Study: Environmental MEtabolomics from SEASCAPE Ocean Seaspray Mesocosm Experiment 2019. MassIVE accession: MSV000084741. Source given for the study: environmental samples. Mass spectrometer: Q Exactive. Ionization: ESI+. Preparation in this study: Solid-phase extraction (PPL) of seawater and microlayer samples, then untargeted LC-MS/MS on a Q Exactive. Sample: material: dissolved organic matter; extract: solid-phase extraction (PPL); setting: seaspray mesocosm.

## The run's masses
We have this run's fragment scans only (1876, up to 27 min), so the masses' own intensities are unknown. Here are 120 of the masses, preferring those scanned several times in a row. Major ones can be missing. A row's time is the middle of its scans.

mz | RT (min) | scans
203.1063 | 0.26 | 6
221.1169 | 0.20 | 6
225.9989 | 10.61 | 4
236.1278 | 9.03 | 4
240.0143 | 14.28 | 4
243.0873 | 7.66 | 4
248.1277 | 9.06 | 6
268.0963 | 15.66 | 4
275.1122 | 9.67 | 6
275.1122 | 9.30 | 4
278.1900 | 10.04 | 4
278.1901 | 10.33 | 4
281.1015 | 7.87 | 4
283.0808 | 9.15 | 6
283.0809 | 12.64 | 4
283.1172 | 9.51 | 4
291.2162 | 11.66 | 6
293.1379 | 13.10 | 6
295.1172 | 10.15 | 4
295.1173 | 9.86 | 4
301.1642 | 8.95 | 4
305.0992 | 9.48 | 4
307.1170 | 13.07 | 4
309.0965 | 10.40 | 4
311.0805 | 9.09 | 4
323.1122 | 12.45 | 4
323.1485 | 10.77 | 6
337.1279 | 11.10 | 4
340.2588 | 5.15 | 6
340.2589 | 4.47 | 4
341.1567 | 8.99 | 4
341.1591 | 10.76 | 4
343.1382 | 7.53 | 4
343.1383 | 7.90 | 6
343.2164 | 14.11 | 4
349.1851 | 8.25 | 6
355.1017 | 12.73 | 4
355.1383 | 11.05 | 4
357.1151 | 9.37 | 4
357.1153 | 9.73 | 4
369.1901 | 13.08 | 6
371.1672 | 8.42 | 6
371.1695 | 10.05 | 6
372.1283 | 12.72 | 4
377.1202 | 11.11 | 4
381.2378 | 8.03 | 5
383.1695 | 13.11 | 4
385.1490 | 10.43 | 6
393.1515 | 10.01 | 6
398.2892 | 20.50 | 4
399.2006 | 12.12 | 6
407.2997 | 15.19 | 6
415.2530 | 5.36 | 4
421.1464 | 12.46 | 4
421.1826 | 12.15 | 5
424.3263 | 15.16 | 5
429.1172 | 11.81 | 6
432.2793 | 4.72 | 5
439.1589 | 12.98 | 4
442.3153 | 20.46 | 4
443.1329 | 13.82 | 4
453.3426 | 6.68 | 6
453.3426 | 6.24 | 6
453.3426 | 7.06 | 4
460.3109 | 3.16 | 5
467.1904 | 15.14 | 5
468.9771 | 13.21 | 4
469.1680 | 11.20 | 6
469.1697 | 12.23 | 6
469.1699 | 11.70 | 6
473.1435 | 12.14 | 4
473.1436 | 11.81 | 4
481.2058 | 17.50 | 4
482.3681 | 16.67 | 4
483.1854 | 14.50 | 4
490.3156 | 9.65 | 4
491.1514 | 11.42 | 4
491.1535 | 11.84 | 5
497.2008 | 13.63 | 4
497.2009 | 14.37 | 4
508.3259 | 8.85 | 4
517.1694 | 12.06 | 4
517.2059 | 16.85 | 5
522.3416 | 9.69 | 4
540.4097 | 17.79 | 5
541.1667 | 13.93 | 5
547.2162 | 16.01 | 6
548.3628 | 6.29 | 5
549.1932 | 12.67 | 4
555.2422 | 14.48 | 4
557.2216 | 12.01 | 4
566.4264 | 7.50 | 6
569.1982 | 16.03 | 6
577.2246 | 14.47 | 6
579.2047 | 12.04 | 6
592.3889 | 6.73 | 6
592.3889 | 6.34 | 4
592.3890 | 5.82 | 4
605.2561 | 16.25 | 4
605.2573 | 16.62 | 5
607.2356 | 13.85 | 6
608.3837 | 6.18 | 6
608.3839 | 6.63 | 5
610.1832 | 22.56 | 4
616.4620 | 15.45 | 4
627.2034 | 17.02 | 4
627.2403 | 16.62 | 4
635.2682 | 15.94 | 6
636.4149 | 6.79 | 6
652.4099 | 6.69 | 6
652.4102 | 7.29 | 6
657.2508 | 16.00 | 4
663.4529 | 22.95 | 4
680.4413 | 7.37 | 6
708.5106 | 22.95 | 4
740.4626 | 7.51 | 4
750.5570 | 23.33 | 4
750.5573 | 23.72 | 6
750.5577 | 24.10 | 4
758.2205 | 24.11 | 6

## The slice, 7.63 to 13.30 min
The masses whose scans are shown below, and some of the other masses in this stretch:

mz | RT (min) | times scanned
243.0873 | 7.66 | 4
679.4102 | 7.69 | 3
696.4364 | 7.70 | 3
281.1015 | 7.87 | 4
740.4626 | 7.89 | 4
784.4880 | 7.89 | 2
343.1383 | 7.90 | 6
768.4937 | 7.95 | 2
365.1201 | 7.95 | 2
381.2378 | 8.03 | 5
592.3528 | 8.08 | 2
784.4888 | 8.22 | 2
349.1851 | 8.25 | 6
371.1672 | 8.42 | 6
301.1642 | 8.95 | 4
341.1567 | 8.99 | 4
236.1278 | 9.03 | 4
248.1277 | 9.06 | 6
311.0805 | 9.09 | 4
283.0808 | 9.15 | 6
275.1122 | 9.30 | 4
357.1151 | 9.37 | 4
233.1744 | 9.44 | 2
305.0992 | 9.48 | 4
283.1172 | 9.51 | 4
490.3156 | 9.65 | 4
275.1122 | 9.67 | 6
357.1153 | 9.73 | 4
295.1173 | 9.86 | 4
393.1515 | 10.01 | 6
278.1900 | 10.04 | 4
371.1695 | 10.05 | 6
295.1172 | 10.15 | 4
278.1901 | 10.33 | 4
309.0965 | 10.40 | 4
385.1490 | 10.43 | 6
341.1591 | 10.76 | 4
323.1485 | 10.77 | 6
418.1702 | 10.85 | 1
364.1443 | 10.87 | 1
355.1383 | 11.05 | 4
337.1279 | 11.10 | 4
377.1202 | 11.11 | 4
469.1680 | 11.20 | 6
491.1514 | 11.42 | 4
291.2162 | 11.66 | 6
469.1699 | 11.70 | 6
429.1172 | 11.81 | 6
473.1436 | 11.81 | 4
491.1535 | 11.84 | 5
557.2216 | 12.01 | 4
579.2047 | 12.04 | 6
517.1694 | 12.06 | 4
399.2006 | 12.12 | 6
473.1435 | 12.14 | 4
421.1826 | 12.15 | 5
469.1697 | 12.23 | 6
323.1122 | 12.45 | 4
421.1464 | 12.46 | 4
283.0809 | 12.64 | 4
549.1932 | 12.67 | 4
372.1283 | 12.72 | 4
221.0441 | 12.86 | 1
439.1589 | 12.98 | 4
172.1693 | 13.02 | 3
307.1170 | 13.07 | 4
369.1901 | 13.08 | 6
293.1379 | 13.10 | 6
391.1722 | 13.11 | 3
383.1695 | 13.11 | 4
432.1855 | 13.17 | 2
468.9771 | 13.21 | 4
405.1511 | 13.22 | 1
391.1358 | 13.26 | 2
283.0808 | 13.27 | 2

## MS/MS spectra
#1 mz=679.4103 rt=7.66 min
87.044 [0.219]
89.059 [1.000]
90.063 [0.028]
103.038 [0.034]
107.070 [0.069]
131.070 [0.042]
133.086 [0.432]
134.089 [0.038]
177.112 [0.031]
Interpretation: [M+H]+ of C30H62O16, probably HO-PEG15-OH, OCCOCCOCCOCCOCCOCCOCCOCCOCCOCCOCCOCCOCCOCCOCCO. Estimated probability 0.86. Likely class: Organooxygen compounds.
Peak formulas, by exact mass: 87.044 C4H7O2+; 89.059 C4H9O2+ from *CCOCCO; 107.070 C4H11O3+ from *OCCOCCO; 131.070 C6H11O3+; 133.086 C6H13O3+ from *CCOCCOCCO
Structure candidates for C30H62O16 [M+H]+, most likely first: HO-PEG15-OH, OCCOCCOCCOCCOCCOCCOCCOCCOCCOCCOCCOCCOCCOCCOCCO 0.86; something else 0.14

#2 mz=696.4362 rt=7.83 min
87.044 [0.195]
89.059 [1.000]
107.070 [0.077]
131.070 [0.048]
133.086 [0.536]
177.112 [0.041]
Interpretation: Elutes with scan 1, and the two masses fit one molecule, C30H62O16, as [M+H]+ there and [M+NH4]+ here. [M+NH4]+ of C30H62O16, probably HO-PEG15-OH, OCCOCCOCCOCCOCCOCCOCCOCCOCCOCCOCCOCCOCCOCCOCCO. Estimated probability 0.89. Likely class: Organooxygen compounds.
Peak formulas, by exact mass: 87.044 C4H7O2+; 89.059 C4H9O2+ from *CCOCCO; 107.070 C4H11O3+ from *OCCOCCO; 131.070 C6H11O3+; 133.086 C6H13O3+ from *CCOCCOCCO; 177.112 C8H17O4+ from *CCOCCOCCOCCO
Structure candidates for C30H62O16 [M+NH4]+, most likely first: HO-PEG15-OH, OCCOCCOCCOCCOCCOCCOCCOCCOCCOCCOCCOCCOCCOCCOCCO 0.89; something else 0.11

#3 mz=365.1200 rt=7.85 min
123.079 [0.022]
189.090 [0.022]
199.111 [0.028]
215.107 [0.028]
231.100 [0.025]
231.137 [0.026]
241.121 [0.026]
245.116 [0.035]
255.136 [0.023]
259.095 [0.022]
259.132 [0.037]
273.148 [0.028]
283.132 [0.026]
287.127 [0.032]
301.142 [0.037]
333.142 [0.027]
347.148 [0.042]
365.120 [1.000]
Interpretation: Ion formula probably C16H22NaO8+. This scan alone may not settle the call.

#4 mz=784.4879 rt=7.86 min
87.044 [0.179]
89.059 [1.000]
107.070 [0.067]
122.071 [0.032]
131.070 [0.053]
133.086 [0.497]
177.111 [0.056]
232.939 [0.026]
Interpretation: [M+NH4]+ of C34H70O18, probably HO-PEG17-OH, OCCOCCOCCOCCOCCOCCOCCOCCOCCOCCOCCOCCOCCOCCOCCOCCOCCO. Estimated probability 0.87.
Peak formulas, by exact mass: 87.044 C4H7O2+; 89.059 C4H9O2+ from *CCOCCO; 107.070 C4H11O3+ from *OCCOCCO; 131.070 C6H11O3+; 133.086 C6H13O3+ from *CCOCCOCCO; 177.111 C8H17O4+ from *CCOCCOCCOCCO
Structure candidates for C34H70O18 [M+NH4]+, most likely first: HO-PEG17-OH, OCCOCCOCCOCCOCCOCCOCCOCCOCCOCCOCCOCCOCCOCCOCCOCCOCCO 0.87; something else 0.13

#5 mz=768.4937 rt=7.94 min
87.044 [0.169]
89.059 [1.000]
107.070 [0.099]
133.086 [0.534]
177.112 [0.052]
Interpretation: Likely formula C34H70O17 ([M+NH4]+, ion C34H74NO17+). Estimated probability 0.83.
Peak formulas, by exact mass: 87.044 C4H7O2+; 89.059 C4H9O2+; 107.070 C4H11O3+; 133.086 C6H13O3+; 177.112 C8H17O4+
Structure candidates for C34H70O17 [M+NH4]+, most likely first: CCOCCOCCOCCOCCOCCOCCOCCOCCOCCOCCOCCOCCOCCOCCOCCOCCO (in silico) 0.14; something else 0.86

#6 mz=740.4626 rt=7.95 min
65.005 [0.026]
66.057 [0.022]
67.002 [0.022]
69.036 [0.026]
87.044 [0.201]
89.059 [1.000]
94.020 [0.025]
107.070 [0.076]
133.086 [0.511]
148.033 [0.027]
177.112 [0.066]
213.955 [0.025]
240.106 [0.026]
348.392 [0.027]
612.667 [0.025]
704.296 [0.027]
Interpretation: [M+NH4]+ of C32H66O17, probably HO-PEG16-OH, OCCOCCOCCOCCOCCOCCOCCOCCOCCOCCOCCOCCOCCOCCOCCOCCO. Estimated probability 0.83. Likely class: Organooxygen compounds.
Peak formulas, by exact mass: 87.044 C4H7O2+; 89.059 C4H9O2+ from *CCOCCO; 107.070 C4H11O3+ from *OCCOCCO; 133.086 C6H13O3+ from *CCOCCOCCO; 177.112 C8H17O4+ from *CCOCCOCCOCCO
Structure candidates for C32H66O17 [M+NH4]+, most likely first: HO-PEG16-OH, OCCOCCOCCOCCOCCOCCOCCOCCOCCOCCOCCOCCOCCOCCOCCOCCO 0.83; something else 0.17

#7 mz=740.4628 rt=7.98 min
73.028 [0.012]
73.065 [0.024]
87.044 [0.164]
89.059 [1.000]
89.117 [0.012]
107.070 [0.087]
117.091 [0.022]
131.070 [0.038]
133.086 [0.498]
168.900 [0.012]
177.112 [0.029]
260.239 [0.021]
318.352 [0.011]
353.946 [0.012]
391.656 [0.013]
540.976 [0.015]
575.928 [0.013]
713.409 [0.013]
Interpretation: [M+NH4]+ of C32H66O17, probably HO-PEG16-OH, OCCOCCOCCOCCOCCOCCOCCOCCOCCOCCOCCOCCOCCOCCOCCOCCO. Estimated probability 0.84. Likely class: Organooxygen compounds.
Peak formulas, by exact mass: 87.044 C4H7O2+; 89.059 C4H9O2+ from *CCOCCO; 107.070 C4H11O3+ from *OCCOCCO; 133.086 C6H13O3+ from *CCOCCOCCO
Structure candidates for C32H66O17 [M+NH4]+, most likely first: HO-PEG16-OH, OCCOCCOCCOCCOCCOCCOCCOCCOCCOCCOCCOCCOCCOCCOCCOCCO 0.84; something else 0.16

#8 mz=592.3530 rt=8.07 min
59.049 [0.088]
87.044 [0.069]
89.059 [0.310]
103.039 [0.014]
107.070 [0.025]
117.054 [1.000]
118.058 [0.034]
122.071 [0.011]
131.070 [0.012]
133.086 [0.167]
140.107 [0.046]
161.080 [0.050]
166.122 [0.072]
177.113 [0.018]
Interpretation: [M+NH4]+ of C25H50O14, probably COC(=O)COCCOCCOCCOCCOCCOCCOCCOCCOCCOCCOCCO. Estimated probability 0.73. Likely class: Carboxylic acids and derivatives.
Peak formulas, by exact mass: 59.049 C3H7O+; 87.044 C4H7O2+; 89.059 C4H9O2+ from *CCOCCO; 117.054 C5H9O3+; 133.086 C6H13O3+ from *CCOCCOCCO; 161.080 C7H13O4+; 166.122 C10H16NO+
Structure candidates for C25H50O14 [M+NH4]+, most likely first: COC(=O)COCCOCCOCCOCCOCCOCCOCCOCCOCCOCCOCCO 0.73; something else 0.27

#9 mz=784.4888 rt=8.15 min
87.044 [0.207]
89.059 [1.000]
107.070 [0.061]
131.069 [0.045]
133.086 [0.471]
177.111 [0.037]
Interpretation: [M+NH4]+ of C34H70O18, probably HO-PEG17-OH, OCCOCCOCCOCCOCCOCCOCCOCCOCCOCCOCCOCCOCCOCCOCCOCCOCCO. Estimated probability 0.87.
Peak formulas, by exact mass: 87.044 C4H7O2+; 89.059 C4H9O2+ from *CCOCCO; 107.070 C4H11O3+ from *OCCOCCO; 131.069 C6H11O3+; 133.086 C6H13O3+ from *CCOCCOCCO
Structure candidates for C34H70O18 [M+NH4]+, most likely first: HO-PEG17-OH, OCCOCCOCCOCCOCCOCCOCCOCCOCCOCCOCCOCCOCCOCCOCCOCCOCCO 0.87; something else 0.13

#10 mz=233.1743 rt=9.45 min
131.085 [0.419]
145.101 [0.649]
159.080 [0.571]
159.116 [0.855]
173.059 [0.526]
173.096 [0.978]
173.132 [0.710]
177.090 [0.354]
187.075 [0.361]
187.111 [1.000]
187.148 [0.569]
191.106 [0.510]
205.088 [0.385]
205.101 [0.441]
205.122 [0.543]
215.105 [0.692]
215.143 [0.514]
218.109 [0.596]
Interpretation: No formula scored well. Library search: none.

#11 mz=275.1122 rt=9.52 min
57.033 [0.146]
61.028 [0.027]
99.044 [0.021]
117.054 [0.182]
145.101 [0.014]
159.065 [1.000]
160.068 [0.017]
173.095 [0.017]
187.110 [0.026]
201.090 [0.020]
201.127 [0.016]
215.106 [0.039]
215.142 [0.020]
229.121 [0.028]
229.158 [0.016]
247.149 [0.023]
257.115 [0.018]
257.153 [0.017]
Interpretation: Ion formula probably C12H19O7+. Estimated probability 0.57.
Peak formulas, by exact mass: 57.033 C3H5O+; 117.054 C5H9O3+; 159.065 C7H11O4+
Structure candidates for C12H18O7 [M+H]+, most likely first: 2,3-diacetyloxypropyl 4-oxopentanoate, CC(=O)CCC(=O)OCC(COC(C)=O)OC(C)=O 0.09; CC(=O)CCC(=O)OC(COC(C)=O)COC(C)=O (in silico) 0.08; something else 0.83

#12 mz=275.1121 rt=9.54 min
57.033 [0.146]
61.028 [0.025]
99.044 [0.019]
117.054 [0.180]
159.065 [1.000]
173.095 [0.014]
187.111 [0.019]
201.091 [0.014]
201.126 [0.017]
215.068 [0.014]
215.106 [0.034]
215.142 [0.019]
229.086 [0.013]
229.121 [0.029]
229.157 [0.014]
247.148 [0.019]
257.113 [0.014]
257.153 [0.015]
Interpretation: Ion formula probably C12H19O7+. Estimated probability 0.57.
Peak formulas, by exact mass: 57.033 C3H5O+; 117.054 C5H9O3+; 159.065 C7H11O4+
Structure candidates for C12H18O7 [M+H]+, most likely first: 2,3-diacetyloxypropyl 4-oxopentanoate, CC(=O)CCC(=O)OCC(COC(C)=O)OC(C)=O 0.09; CC(=O)CCC(=O)OC(COC(C)=O)COC(C)=O (in silico) 0.08; something else 0.83

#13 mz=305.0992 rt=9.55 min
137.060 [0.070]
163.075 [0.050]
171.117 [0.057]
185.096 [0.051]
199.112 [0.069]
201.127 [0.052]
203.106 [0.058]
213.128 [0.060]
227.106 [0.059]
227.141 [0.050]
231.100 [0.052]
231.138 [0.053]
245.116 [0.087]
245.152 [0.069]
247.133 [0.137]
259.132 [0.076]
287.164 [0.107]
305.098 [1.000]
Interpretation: Ion formula probably C14H18NaO6+. This scan alone may not settle the call.

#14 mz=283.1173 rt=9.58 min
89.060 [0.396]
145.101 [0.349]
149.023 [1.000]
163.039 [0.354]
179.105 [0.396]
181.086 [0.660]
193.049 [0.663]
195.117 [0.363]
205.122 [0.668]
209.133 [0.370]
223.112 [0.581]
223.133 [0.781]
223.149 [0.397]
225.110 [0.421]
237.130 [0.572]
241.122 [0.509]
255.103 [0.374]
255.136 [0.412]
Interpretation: Likely formula C14H18O6 ([M+H]+, ion C14H19O6+). Estimated probability 0.76.
Peak formulas, by exact mass: 89.060 C4H9O2+; 145.101 C11H13+; 149.023 C8H5O3+; 163.039 C9H7O3+; 179.105 C11H15O2+; 181.086 C10H13O3+; 193.049 C10H9O4+ (loss of C4H10O2); 205.122 C13H17O2+ (loss of CH2O4)

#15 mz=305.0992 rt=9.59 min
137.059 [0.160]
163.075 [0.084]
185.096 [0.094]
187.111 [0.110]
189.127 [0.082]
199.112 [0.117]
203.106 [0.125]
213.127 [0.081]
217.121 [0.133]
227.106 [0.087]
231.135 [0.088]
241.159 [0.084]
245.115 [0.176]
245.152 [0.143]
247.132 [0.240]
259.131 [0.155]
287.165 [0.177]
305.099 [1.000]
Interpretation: Comes out with scan 14, and together they fit one molecule, C14H18O6, as [M+H]+ there and [M+Na]+ here. The ion is then C14H18NaO6+.

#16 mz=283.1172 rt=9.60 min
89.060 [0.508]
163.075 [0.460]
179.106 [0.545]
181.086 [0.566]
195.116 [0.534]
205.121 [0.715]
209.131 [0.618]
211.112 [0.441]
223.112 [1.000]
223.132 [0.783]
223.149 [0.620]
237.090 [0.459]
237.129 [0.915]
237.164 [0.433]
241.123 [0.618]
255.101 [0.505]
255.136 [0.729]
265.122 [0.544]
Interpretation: Ion formula probably C14H19O6+. This scan alone may not settle the call.

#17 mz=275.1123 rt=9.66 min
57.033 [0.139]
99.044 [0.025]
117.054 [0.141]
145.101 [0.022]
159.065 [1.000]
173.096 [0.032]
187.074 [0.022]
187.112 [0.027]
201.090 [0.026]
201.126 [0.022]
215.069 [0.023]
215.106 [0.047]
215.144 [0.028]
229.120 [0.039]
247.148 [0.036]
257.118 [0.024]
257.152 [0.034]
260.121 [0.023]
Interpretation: Ion formula probably C12H19O7+. May be an in-source fragment. Estimated probability 0.57.
Peak formulas, by exact mass: 57.033 C3H5O+; 117.054 C5H9O3+; 159.065 C7H11O4+

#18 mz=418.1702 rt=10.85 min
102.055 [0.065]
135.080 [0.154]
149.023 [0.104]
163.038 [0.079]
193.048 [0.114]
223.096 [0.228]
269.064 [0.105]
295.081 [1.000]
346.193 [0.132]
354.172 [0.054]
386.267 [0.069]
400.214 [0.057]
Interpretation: Ion formula probably C18H28NO10+. This ion alone may not settle the call.

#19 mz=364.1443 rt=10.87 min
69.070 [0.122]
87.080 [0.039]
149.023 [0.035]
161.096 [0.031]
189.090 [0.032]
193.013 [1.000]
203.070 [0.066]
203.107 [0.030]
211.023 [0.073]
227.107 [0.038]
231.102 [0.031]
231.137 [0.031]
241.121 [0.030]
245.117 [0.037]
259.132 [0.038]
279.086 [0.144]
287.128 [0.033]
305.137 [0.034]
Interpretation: By mass alone: 69.070 C5H9+. No formula scored well. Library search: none.

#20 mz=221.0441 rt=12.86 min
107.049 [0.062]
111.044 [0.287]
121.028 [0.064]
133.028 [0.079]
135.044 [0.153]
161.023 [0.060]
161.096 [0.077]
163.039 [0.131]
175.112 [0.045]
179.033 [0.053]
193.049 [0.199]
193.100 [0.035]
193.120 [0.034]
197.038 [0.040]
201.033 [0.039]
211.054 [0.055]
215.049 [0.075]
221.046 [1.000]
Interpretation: Neutral losses: CO to 193.049, C2H2O to 179.033, C2H4O2 to 161.023, C3H2O3 to 135.044. Ranked ion formulas (unconfirmed): C11H9O5+ 0.71. Assuming C11H9O5+: fragment formulas: 193.049 C10H9O4+, 179.033 C9H7O4+, 163.039 C9H7O3+, 161.023 C9H5O3+, 135.044 C8H7O2+, 133.028 C8H5O2+, 121.028 C7H5O2+, 107.049 C7H7O+. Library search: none.

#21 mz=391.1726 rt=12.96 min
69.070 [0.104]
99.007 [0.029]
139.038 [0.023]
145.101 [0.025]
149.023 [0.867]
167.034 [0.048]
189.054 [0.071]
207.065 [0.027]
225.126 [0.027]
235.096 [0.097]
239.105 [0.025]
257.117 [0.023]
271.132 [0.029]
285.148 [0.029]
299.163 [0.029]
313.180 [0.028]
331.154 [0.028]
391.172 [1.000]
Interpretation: Ion formula probably C19H28NaO7+. This scan alone may not settle the call. Estimated probability 0.63.
Peak formulas, by exact mass: 69.070 C5H9+; 149.023 C8H5O3+; 167.034 C8H7O4+; 189.054 C11H9O3+; 235.096 C13H15O4+; 391.172 C19H28NaO7+ (precursor)

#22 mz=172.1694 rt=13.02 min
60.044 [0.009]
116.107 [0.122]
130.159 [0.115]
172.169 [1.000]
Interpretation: [M+H]+ of C10H21NO, probably N,N-Dibutylacetamide, CCCCN(CCCC)C(C)=O. Estimated probability 0.71.
Peak formulas, by exact mass: 60.044 C2H6NO+; 116.107 C6H14NO+ from *N(CCCC)C(C)=O; 130.159 C8H20N+ (loss of C2H2O); 172.169 C10H22NO+ (precursor)
Structure candidates for C10H21NO [M+H]+, most likely first: N,N-Dibutylacetamide, CCCCN(CCCC)C(C)=O 0.71; something else 0.29

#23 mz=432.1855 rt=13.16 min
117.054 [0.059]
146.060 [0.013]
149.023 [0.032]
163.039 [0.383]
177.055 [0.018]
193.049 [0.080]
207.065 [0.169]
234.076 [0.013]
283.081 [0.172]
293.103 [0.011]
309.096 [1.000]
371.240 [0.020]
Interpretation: Likely formula C19H26O10 ([M+NH4]+, ion C19H30NO10+). Some main peaks are unassigned, so the spectrum may be mixed.

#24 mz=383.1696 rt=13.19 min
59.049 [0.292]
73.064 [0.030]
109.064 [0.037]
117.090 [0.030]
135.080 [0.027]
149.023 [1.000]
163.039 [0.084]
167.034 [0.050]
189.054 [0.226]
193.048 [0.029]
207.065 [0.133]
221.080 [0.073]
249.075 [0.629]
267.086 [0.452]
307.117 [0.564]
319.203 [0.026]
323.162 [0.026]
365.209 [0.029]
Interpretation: Likely formula C19H26O8 ([M+H]+, ion C19H27O8+). Estimated probability 0.83.
Peak formulas, by exact mass: 59.049 C3H7O+; 149.023 C8H5O3+; 163.039 C9H7O3+; 167.034 C8H7O4+; 189.054 C11H9O3+; 207.065 C11H11O4+; 221.080 C12H13O4+; 249.075 C13H13O5+; 267.086 C13H15O6+; 307.117 C16H19O6+ (loss of C3H8O2)

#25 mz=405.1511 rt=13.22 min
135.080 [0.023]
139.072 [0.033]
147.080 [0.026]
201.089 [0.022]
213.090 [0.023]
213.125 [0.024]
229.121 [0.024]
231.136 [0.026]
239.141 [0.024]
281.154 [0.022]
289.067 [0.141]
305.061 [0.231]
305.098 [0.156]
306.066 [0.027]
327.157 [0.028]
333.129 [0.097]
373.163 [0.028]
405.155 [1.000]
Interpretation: By mass alone: 135.080 C9H11O+. No formula scored well. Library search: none.

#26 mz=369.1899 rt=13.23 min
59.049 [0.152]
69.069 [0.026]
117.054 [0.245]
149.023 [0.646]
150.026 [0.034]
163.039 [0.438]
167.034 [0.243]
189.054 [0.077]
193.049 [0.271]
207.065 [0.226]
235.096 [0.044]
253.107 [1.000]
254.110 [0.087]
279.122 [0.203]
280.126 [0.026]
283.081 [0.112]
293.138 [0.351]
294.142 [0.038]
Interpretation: Likely formula C19H28O7 ([M+H]+, ion C19H29O7+). Estimated probability 0.77.
Peak formulas, by exact mass: 59.049 C3H7O+; 117.054 C5H9O3+; 149.023 C8H5O3+; 163.039 C9H7O3+; 167.034 C8H7O4+; 189.054 C11H9O3+; 193.049 C10H9O4+; 207.065 C11H11O4+; 235.096 C13H15O4+; 253.107 C13H17O5+; 279.122 C15H19O5+ (loss of C4H10O2); 283.081 C13H15O7+ (loss of C6H14); 293.138 C16H21O5+ (loss of C3H8O2)

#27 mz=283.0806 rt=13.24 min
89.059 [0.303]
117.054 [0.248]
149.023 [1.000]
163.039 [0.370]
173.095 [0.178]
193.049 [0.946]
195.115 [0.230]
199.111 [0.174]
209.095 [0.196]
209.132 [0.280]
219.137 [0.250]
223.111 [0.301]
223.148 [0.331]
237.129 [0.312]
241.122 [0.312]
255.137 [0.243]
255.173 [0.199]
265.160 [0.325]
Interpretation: Likely formula C13H14O7 ([M+H]+, ion C13H15O7+).

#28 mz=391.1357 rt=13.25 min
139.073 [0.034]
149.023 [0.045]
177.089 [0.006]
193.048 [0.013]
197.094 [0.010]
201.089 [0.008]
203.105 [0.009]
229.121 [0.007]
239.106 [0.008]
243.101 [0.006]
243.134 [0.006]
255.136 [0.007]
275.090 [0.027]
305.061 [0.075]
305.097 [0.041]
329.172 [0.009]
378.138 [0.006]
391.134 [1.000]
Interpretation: Likely formula C18H24O8 ([M+Na]+, ion C18H24NaO8+).

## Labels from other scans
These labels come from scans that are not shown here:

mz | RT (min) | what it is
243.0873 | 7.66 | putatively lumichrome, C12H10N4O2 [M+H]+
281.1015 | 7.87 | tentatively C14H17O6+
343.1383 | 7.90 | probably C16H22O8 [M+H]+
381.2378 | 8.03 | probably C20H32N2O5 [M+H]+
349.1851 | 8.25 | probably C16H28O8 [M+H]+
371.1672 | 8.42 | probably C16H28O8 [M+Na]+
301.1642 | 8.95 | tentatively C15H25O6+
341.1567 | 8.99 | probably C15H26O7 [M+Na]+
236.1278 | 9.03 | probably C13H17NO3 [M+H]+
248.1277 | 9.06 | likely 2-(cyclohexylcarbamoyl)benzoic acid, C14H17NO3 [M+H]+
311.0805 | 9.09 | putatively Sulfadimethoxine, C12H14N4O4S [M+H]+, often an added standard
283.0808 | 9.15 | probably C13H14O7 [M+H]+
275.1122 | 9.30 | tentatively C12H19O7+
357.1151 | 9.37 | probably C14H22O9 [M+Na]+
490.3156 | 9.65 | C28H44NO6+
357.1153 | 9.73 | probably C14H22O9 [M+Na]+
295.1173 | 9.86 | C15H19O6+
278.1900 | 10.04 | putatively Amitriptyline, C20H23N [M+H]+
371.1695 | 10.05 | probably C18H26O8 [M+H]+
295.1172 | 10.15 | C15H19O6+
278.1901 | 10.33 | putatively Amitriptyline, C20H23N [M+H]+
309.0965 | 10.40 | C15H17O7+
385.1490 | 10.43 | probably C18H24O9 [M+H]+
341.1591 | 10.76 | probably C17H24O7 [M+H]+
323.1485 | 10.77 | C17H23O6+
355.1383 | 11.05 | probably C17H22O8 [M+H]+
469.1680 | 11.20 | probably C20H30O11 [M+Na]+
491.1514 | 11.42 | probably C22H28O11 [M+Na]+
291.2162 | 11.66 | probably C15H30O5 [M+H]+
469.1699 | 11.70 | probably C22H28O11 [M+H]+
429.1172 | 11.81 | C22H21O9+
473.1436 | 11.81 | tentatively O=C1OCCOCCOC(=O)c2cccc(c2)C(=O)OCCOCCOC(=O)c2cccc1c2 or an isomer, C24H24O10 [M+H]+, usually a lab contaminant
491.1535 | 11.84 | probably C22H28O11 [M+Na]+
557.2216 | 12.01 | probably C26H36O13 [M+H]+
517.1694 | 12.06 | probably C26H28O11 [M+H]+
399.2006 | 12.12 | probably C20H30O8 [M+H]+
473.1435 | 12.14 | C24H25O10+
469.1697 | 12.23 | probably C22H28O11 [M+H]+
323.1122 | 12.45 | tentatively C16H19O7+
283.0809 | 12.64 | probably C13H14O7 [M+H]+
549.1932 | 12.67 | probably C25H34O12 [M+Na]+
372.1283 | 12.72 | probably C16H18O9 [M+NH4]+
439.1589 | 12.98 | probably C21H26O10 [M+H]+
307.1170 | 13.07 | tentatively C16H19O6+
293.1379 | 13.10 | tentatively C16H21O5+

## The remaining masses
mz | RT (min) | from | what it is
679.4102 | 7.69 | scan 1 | likely HO-PEG15-OH, C30H62O16 [M+H]+, usually a lab contaminant
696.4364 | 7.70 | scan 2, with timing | probably [M+NH4]+ of the molecule that gives 679.4102 (likely HO-PEG15-OH), usually a lab contaminant
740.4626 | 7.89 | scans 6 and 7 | likely HO-PEG16-OH, C32H66O17 [M+NH4]+, usually a lab contaminant
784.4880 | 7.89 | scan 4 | likely HO-PEG17-OH, C34H70O18 [M+NH4]+, usually a lab contaminant
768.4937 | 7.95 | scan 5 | probably C34H70O17 [M+NH4]+, in a PEG-type series, so probably a contaminant
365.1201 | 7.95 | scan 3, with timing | probably [M+Na]+ of the molecule that gives 343.1383 (C16H22O8)
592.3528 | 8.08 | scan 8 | likely COC(=O)COCCOCCOCCOCCOCCOCCOCCOCCOCCOCCOCCO, C25H50O14 [M+NH4]+, usually a lab contaminant
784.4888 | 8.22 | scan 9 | likely HO-PEG17-OH, C34H70O18 [M+NH4]+, usually a lab contaminant
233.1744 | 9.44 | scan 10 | unlabelled
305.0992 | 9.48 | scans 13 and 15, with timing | probably [M+Na]+ of the molecule that gives 283.1172 (C14H18O6)
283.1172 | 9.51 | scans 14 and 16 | probably C14H18O6 [M+H]+
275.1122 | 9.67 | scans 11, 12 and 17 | tentatively C12H19O7+
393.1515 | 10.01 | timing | probably [M+Na]+ of the molecule that gives 371.1695 (C18H26O8)
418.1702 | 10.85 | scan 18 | tentatively C18H28NO10+
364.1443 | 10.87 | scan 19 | unlabelled
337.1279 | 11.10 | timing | probably [M+H-H2O]+ of the molecule that gives 355.1383 (C17H22O8)
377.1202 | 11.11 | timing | probably [M+Na]+ of the molecule that gives 355.1383 (C17H22O8)
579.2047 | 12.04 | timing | probably [M+Na]+ of the molecule that gives 557.2216 (C26H36O13)
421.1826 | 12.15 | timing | probably [M+Na]+ of the molecule that gives 399.2006 (C20H30O8)
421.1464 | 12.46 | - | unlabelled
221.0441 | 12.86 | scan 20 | unlabelled
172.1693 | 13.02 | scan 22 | likely N,N-Dibutylacetamide, C10H21NO [M+H]+, usually a lab contaminant
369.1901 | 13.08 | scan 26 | probably C19H28O7 [M+H]+
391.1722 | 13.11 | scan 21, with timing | probably [M+Na]+ of the molecule that gives 369.1901 (C19H28O7)
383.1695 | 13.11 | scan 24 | probably C19H26O8 [M+H]+
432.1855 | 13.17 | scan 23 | probably C19H26O10 [M+NH4]+ (the spectrum may be mixed)
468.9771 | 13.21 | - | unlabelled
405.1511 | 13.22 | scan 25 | unlabelled
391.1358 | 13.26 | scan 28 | probably C18H24O8 [M+Na]+
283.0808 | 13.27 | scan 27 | probably C13H14O7 [M+H]+

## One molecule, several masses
- At 7.69 min, 2 masses probably come from one molecule, likely HO-PEG15-OH (C30H62O16), usually a lab contaminant: 679.4102 [M+H]+ and 696.4364 [M+NH4]+.
- At 7.90 min, 2 masses probably come from one molecule, C16H22O8: 343.1383 [M+H]+ and 365.1201 [M+Na]+.
- At 9.51 min, 2 masses probably come from one molecule, C14H18O6: 283.1172 [M+H]+ and 305.0992 [M+Na]+.
- At 10.05 min, 2 masses probably come from one molecule, C18H26O8: 371.1695 [M+H]+ and 393.1515 [M+Na]+.
- At 11.05 min, 3 masses probably come from one molecule, C17H22O8: 355.1383 [M+H]+, 377.1202 [M+Na]+ and 337.1279 [M+H-H2O]+.
- At 12.01 min, 2 masses probably come from one molecule, C26H36O13: 557.2216 [M+H]+ and 579.2047 [M+Na]+.
- At 12.12 min, 2 masses probably come from one molecule, C20H30O8: 399.2006 [M+H]+ and 421.1826 [M+Na]+.
- At 13.08 min, 2 masses probably come from one molecule, C19H28O7: 369.1901 [M+H]+ and 391.1722 [M+Na]+.